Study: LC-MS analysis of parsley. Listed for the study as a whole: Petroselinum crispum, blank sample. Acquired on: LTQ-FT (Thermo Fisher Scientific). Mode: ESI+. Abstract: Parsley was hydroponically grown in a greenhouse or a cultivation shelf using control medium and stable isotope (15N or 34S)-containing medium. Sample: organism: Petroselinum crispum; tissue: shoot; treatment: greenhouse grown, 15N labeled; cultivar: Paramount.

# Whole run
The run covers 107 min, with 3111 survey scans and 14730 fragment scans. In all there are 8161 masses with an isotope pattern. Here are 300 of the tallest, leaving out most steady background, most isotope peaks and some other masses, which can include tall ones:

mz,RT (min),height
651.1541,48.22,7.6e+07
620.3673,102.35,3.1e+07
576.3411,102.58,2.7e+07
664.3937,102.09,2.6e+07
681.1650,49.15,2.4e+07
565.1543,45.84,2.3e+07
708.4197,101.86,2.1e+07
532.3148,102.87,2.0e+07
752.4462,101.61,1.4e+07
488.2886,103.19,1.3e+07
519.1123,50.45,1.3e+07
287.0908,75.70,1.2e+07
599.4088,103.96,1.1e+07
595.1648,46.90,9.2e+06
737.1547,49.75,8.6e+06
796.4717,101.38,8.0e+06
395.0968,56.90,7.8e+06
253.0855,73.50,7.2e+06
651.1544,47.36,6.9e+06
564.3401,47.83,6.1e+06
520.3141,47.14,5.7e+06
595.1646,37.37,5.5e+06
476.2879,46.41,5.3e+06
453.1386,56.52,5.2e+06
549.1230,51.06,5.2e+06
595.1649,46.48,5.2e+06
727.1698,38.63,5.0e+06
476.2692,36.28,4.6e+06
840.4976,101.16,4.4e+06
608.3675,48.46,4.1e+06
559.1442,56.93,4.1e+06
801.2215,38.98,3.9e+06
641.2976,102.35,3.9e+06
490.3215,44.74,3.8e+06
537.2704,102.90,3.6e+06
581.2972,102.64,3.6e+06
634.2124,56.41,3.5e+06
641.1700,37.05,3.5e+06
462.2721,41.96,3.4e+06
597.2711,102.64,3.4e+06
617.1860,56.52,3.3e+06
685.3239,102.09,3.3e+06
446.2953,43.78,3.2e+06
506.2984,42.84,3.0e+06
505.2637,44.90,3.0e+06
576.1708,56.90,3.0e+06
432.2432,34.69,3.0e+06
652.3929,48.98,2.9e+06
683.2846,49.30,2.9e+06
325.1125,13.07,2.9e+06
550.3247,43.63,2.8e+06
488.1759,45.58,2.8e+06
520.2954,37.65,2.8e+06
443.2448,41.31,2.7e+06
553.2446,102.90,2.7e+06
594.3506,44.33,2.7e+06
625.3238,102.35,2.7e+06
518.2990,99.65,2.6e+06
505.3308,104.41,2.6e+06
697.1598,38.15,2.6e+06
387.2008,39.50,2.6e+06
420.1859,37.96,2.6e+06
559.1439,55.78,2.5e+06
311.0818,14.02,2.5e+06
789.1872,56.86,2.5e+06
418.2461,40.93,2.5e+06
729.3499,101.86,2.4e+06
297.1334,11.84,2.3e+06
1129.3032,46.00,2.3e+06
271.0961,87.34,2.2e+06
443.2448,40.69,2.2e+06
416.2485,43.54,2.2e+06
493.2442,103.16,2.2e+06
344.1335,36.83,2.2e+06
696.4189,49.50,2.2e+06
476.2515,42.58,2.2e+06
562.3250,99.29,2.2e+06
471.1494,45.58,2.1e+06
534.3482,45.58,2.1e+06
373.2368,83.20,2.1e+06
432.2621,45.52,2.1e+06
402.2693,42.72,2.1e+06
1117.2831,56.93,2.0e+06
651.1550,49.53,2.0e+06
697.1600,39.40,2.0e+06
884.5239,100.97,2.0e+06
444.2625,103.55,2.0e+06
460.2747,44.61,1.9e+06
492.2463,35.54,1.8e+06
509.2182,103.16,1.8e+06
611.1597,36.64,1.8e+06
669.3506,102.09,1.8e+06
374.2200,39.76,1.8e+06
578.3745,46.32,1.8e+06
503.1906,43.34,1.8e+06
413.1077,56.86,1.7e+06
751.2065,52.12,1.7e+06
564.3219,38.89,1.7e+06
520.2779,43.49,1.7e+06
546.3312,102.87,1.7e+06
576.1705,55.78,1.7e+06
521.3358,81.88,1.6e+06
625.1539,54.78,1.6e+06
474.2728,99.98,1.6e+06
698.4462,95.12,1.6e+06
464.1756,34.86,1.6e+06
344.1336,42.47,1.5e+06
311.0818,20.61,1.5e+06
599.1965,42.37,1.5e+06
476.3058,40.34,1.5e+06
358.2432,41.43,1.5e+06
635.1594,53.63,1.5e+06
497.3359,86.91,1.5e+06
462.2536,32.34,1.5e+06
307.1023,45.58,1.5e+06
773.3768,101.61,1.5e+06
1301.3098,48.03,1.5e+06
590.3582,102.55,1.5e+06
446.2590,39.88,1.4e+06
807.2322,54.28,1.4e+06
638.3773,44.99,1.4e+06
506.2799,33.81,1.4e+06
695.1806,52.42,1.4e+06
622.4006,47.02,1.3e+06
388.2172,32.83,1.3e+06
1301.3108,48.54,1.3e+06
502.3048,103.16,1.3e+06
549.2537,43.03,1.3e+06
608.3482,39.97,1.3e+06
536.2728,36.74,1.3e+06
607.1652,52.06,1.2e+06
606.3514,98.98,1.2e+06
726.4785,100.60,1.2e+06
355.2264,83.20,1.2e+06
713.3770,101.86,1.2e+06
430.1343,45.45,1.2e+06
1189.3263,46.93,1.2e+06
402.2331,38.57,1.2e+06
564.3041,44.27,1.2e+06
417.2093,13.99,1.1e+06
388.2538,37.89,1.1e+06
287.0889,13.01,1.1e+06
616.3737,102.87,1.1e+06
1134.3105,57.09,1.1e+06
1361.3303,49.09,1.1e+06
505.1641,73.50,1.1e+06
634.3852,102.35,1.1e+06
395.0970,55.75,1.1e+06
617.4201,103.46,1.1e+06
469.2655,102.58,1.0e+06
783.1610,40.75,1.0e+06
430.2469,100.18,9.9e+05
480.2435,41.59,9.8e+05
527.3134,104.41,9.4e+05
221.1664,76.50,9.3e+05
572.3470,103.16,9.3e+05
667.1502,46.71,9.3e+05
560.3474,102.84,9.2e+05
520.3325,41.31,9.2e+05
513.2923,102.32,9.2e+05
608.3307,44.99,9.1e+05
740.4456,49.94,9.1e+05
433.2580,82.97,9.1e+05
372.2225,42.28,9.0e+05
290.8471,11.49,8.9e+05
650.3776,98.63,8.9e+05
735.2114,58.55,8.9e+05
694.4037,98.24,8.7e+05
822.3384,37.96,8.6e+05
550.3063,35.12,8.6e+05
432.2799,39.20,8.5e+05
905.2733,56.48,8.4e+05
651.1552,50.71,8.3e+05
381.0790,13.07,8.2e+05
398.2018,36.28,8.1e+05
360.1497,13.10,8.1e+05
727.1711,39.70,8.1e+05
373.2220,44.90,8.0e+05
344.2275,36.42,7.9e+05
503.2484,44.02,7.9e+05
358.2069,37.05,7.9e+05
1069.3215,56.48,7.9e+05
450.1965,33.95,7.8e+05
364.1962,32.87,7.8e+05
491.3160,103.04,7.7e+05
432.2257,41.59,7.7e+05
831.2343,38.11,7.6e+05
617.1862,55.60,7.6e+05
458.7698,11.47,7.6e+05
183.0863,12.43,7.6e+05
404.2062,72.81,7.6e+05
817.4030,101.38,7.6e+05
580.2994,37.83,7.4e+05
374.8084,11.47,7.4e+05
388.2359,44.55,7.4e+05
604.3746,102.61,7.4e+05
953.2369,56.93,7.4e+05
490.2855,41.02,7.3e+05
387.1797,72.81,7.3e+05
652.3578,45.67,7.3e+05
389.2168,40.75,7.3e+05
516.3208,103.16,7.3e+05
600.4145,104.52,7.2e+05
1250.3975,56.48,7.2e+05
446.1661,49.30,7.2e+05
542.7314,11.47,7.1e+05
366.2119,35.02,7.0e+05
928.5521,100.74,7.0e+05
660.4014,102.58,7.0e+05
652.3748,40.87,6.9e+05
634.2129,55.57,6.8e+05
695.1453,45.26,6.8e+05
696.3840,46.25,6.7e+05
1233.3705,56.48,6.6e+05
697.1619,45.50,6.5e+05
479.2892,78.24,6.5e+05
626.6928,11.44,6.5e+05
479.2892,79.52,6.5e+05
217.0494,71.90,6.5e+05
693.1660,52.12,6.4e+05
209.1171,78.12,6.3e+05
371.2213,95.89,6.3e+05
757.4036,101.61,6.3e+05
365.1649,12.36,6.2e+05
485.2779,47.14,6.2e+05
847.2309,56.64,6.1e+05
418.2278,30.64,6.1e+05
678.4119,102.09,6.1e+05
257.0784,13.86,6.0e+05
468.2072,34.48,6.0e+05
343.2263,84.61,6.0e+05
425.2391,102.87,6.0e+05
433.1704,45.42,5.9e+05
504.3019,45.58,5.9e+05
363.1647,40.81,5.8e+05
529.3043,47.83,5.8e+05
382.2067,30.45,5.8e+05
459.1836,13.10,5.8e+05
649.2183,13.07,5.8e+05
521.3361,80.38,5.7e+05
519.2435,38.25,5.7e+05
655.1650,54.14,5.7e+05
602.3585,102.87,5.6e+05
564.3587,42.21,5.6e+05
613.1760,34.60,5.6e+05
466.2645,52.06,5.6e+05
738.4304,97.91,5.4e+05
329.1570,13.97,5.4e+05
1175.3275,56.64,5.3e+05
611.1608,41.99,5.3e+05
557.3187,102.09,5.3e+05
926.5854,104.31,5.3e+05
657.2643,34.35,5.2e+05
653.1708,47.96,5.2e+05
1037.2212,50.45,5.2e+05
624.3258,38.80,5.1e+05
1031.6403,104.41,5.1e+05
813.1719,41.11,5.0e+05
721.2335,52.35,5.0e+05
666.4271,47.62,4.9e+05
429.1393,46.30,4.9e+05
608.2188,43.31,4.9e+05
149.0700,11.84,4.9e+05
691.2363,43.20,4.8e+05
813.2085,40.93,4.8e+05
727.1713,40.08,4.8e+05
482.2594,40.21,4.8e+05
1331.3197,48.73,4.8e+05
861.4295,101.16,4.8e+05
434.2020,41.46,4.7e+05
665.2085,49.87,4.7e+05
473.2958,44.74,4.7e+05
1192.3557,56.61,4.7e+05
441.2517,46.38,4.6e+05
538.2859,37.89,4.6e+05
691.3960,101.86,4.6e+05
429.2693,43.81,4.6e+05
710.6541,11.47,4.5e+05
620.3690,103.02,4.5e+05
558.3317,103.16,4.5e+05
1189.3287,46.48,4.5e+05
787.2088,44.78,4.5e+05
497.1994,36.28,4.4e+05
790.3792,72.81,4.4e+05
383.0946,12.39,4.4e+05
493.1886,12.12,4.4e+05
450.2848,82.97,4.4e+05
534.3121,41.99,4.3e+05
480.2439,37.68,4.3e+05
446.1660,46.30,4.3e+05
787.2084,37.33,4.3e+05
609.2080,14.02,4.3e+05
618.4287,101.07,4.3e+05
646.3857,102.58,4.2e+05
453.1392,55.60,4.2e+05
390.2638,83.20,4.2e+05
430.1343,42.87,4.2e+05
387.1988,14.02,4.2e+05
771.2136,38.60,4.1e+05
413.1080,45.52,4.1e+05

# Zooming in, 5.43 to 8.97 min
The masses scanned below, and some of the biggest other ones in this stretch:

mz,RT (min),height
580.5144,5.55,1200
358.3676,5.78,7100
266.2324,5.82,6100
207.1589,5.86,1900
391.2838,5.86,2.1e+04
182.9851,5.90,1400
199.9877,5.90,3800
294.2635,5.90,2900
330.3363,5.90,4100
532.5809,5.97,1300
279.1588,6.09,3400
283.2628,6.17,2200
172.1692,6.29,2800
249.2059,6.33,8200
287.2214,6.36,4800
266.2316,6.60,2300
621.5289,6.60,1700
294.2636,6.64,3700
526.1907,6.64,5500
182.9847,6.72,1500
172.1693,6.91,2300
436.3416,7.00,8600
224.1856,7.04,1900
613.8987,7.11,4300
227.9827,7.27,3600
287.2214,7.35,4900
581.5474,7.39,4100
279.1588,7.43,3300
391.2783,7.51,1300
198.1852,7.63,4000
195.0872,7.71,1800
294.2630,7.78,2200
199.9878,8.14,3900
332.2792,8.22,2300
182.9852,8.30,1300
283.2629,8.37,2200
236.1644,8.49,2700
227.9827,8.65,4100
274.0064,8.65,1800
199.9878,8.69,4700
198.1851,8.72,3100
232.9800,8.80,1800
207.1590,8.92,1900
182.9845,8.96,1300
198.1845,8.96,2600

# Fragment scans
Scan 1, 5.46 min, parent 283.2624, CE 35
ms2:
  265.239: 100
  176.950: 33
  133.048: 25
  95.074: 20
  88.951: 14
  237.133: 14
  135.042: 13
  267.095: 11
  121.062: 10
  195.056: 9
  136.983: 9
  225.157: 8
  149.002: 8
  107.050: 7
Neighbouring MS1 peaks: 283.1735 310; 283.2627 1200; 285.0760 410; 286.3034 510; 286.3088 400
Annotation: Tentative composition C18H35O2+. This scan alone may not settle the call. Much of the strong signal is not assigned to this ion.

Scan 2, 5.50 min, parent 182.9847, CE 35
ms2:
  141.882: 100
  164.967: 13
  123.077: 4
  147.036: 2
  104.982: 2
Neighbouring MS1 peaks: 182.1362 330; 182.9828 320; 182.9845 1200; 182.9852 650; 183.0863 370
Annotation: Likely inorganic or metal-containing ion. The spectrum may be mixed.

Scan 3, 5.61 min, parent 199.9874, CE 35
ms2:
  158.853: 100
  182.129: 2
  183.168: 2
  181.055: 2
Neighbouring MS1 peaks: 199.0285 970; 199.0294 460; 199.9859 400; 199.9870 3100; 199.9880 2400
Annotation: Likely inorganic or metal-containing ion. This scan alone may not settle the call.

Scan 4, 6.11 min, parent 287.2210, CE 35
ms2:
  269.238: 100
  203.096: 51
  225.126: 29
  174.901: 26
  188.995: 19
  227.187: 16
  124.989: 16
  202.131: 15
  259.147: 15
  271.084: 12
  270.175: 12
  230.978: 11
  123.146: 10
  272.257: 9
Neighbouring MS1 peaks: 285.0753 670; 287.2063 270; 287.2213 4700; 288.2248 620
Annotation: Tentative composition C16H31O4+. This scan alone may not settle the call. Much of the strong signal is not assigned to this ion.

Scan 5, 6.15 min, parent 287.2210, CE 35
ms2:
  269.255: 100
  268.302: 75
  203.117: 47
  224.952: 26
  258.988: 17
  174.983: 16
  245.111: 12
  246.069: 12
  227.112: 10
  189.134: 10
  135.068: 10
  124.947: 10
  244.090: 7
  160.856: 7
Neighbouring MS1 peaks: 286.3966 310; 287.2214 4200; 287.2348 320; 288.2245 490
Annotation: Tentative composition C16H31O4+. This scan alone may not settle the call. Much of the strong signal is not assigned to this ion.

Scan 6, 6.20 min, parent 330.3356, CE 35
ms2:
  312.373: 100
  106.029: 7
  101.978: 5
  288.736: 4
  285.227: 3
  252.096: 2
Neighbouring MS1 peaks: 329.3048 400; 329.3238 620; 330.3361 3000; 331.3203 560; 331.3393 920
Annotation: Tentative composition C20H44NO2+. This scan alone may not settle the call. Much of the strong signal is not assigned to this ion.

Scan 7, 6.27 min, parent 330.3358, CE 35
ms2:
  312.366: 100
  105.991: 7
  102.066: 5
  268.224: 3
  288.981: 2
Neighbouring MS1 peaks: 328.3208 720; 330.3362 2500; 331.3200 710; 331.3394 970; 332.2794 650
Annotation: Tentative composition C20H44NO2+. Much of the strong signal is not assigned to this ion.

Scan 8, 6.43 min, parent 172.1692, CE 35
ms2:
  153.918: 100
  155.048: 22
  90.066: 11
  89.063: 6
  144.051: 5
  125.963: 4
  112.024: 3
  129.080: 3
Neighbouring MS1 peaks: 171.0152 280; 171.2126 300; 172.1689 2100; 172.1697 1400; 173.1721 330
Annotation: Tentative composition C10H22NO+. Much of the strong signal is not assigned to this ion.

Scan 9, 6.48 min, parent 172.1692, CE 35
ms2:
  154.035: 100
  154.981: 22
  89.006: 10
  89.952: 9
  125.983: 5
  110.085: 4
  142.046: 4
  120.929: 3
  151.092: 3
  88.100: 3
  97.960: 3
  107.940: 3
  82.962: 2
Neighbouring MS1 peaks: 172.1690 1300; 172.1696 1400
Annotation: Tentative composition C10H22NO+. Much of the strong signal is not assigned to this ion.

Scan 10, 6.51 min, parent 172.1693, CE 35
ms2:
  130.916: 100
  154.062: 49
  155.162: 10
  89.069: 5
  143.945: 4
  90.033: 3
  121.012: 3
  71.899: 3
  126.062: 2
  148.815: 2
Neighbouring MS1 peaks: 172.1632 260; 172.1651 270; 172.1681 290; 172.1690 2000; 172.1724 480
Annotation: Tentative composition C10H22NO+. This scan alone may not settle the call. Much of the strong signal is not assigned to this ion.

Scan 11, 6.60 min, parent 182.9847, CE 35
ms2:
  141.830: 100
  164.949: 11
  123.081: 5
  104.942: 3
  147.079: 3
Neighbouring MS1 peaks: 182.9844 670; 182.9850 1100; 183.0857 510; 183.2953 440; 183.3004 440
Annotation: Likely inorganic or metal-containing ion. The spectrum may be mixed.

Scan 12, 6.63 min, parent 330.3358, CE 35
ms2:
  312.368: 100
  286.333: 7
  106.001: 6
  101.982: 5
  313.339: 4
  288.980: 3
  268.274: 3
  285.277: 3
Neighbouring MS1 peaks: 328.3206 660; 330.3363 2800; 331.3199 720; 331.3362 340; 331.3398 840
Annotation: Tentative composition C20H44NO2+. This scan alone may not settle the call. Much of the strong signal is not assigned to this ion.

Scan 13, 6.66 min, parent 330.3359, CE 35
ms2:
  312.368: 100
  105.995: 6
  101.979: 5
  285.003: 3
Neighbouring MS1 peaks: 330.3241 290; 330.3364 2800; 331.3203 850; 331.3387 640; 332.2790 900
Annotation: Tentative composition C20H44NO2+. This scan alone may not settle the call. Much of the strong signal is not assigned to this ion.

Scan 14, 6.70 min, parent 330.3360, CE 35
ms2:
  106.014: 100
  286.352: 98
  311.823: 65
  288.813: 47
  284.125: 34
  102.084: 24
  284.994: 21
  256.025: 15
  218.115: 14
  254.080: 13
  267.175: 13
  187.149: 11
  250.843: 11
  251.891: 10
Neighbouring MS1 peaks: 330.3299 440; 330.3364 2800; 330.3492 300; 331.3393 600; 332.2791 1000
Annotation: Tentative composition C20H44NO2+. Much of the strong signal is not assigned to this ion.

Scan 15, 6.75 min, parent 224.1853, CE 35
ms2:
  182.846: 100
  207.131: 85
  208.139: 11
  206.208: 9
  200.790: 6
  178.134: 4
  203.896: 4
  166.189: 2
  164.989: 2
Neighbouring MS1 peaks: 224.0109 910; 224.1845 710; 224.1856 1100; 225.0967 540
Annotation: Tentative composition C10H26NO4+. This ion alone may not settle the call. Much of the strong signal is not assigned to this ion. The spectrum may be mixed.

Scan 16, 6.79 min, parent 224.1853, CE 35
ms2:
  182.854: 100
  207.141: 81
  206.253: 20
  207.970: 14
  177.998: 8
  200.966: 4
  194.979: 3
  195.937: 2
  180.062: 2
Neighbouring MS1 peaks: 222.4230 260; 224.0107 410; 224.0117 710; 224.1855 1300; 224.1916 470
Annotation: Tentative composition C10H26NO4+. This ion alone may not settle the call. Much of the strong signal is not assigned to this ion. The spectrum may be mixed.

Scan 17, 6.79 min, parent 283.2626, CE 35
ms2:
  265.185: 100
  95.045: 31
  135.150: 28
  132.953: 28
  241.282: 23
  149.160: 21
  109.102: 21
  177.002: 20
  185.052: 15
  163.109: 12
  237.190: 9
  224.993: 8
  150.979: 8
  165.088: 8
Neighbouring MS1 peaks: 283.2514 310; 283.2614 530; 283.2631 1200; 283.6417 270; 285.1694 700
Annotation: The ion is C18H35O2+. This scan alone may not settle the call. Much of the strong signal is not assigned to this ion.

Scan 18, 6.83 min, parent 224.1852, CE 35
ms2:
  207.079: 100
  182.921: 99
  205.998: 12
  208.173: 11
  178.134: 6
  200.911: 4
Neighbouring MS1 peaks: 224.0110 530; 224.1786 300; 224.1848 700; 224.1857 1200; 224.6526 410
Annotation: Tentative composition C10H26NO4+. This ion alone may not settle the call. Much of the strong signal is not assigned to this ion. The spectrum may be mixed.

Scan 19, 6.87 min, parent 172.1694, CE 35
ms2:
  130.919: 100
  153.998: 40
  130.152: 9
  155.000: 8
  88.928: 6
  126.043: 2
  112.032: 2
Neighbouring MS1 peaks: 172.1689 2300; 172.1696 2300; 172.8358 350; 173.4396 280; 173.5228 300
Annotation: Tentative composition C10H22NO+. This scan alone may not settle the call. Much of the strong signal is not assigned to this ion. The spectrum may be mixed.

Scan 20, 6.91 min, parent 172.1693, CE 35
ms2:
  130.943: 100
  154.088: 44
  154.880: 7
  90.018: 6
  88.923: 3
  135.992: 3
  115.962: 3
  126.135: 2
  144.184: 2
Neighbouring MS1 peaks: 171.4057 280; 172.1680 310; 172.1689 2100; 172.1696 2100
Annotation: Tentative composition C10H22NO+. Much of the strong signal is not assigned to this ion. The spectrum may be mixed.

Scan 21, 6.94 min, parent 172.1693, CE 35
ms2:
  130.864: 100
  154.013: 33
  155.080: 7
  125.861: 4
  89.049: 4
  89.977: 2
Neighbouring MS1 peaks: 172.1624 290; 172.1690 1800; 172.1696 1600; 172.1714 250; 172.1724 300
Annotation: Tentative composition C10H22NO+. Much of the strong signal is not assigned to this ion. The spectrum may be mixed.

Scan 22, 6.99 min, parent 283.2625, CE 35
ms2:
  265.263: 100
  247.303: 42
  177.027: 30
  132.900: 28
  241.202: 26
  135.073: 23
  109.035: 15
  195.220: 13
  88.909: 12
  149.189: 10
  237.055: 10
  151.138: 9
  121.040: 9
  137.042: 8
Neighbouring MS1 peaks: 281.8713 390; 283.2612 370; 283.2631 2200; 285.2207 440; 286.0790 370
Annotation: The ion is C18H35O2+. This scan alone may not settle the call. Much of the strong signal is not assigned to this ion.

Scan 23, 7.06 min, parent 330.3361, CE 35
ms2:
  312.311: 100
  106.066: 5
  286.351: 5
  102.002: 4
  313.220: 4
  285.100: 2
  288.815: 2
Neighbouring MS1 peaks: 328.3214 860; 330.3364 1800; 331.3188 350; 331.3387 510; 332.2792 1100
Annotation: Tentative composition C20H44NO2+. This scan alone may not settle the call. Much of the strong signal is not assigned to this ion.

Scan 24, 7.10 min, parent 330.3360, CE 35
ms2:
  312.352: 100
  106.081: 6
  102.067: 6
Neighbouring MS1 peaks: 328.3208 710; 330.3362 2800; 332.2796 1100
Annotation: Tentative composition C20H44NO2+. Much of the strong signal is not assigned to this ion.

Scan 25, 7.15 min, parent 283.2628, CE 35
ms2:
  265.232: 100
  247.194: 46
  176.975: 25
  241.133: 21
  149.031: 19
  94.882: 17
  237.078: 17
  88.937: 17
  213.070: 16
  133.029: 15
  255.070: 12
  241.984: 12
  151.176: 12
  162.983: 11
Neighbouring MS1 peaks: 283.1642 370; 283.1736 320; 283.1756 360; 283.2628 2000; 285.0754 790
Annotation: Tentative composition C18H35O2+. Much of the strong signal is not assigned to this ion.

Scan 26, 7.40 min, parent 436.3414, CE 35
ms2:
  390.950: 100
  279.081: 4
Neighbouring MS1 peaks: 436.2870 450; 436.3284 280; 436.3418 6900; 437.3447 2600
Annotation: Tentative composition C26H46NO4+. Much of the strong signal is not assigned to this ion.

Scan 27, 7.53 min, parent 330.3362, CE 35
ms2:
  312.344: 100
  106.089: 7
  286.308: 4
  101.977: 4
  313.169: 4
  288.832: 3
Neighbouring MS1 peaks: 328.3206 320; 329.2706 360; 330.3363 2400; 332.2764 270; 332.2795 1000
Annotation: Tentative composition C20H44NO2+. Much of the strong signal is not assigned to this ion.

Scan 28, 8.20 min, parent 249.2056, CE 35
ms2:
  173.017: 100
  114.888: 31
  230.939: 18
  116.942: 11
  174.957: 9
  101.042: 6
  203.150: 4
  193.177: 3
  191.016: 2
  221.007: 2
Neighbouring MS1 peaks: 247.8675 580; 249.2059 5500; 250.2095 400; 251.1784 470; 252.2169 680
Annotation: Likely inorganic or metal-containing ion. This scan alone may not settle the call.

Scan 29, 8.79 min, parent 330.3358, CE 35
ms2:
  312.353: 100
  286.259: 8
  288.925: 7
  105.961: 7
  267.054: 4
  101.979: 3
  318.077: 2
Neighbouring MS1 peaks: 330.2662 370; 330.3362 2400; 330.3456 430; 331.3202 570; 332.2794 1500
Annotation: Tentative composition C20H44NO2+. This scan alone may not settle the call. Much of the strong signal is not assigned to this ion.

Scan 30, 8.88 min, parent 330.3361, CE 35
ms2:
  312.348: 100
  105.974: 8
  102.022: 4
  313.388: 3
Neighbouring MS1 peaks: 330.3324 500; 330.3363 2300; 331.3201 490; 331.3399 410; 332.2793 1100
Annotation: Tentative composition C20H44NO2+. Much of the strong signal is not assigned to this ion.

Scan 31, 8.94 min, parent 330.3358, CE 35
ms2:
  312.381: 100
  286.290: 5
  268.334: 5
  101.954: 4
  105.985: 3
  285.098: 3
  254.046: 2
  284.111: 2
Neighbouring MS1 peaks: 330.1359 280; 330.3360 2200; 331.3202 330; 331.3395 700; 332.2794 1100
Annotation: Tentative composition C20H44NO2+. This scan alone may not settle the call. Much of the strong signal is not assigned to this ion.

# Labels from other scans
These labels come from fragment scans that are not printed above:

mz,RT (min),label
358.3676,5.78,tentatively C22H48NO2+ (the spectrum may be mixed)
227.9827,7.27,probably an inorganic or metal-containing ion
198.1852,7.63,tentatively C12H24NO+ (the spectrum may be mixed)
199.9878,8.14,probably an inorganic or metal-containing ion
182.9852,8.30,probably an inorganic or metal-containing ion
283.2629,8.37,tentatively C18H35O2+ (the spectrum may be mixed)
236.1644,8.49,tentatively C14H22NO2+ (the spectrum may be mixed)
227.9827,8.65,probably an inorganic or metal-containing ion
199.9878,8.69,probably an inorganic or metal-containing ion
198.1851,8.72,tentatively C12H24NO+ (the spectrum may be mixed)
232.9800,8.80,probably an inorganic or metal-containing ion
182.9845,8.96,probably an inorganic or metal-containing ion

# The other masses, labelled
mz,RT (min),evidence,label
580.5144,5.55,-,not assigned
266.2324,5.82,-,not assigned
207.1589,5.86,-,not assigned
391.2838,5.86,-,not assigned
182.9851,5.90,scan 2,probably an inorganic or metal-containing ion
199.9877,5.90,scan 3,probably an inorganic or metal-containing ion
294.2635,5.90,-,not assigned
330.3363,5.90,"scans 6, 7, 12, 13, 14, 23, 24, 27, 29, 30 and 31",tentatively C20H44NO2+ (the spectrum may be mixed)
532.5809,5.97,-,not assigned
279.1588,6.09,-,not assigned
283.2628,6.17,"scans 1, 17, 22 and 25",tentatively C18H35O2+ (the spectrum may be mixed)
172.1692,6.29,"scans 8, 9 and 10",tentatively C10H22NO+ (the spectrum may be mixed)
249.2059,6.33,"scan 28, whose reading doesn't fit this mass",not assigned
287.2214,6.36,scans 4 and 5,tentatively C16H31O4+ (the spectrum may be mixed)
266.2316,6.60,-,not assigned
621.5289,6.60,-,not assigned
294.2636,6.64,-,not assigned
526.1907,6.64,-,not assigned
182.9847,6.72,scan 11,probably an inorganic or metal-containing ion
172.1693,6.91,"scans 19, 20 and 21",tentatively C10H22NO+ (the spectrum may be mixed)
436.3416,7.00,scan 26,tentatively C26H46NO4+ (the spectrum may be mixed)
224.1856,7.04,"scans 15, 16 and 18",tentatively C10H26NO4+ (the spectrum may be mixed)
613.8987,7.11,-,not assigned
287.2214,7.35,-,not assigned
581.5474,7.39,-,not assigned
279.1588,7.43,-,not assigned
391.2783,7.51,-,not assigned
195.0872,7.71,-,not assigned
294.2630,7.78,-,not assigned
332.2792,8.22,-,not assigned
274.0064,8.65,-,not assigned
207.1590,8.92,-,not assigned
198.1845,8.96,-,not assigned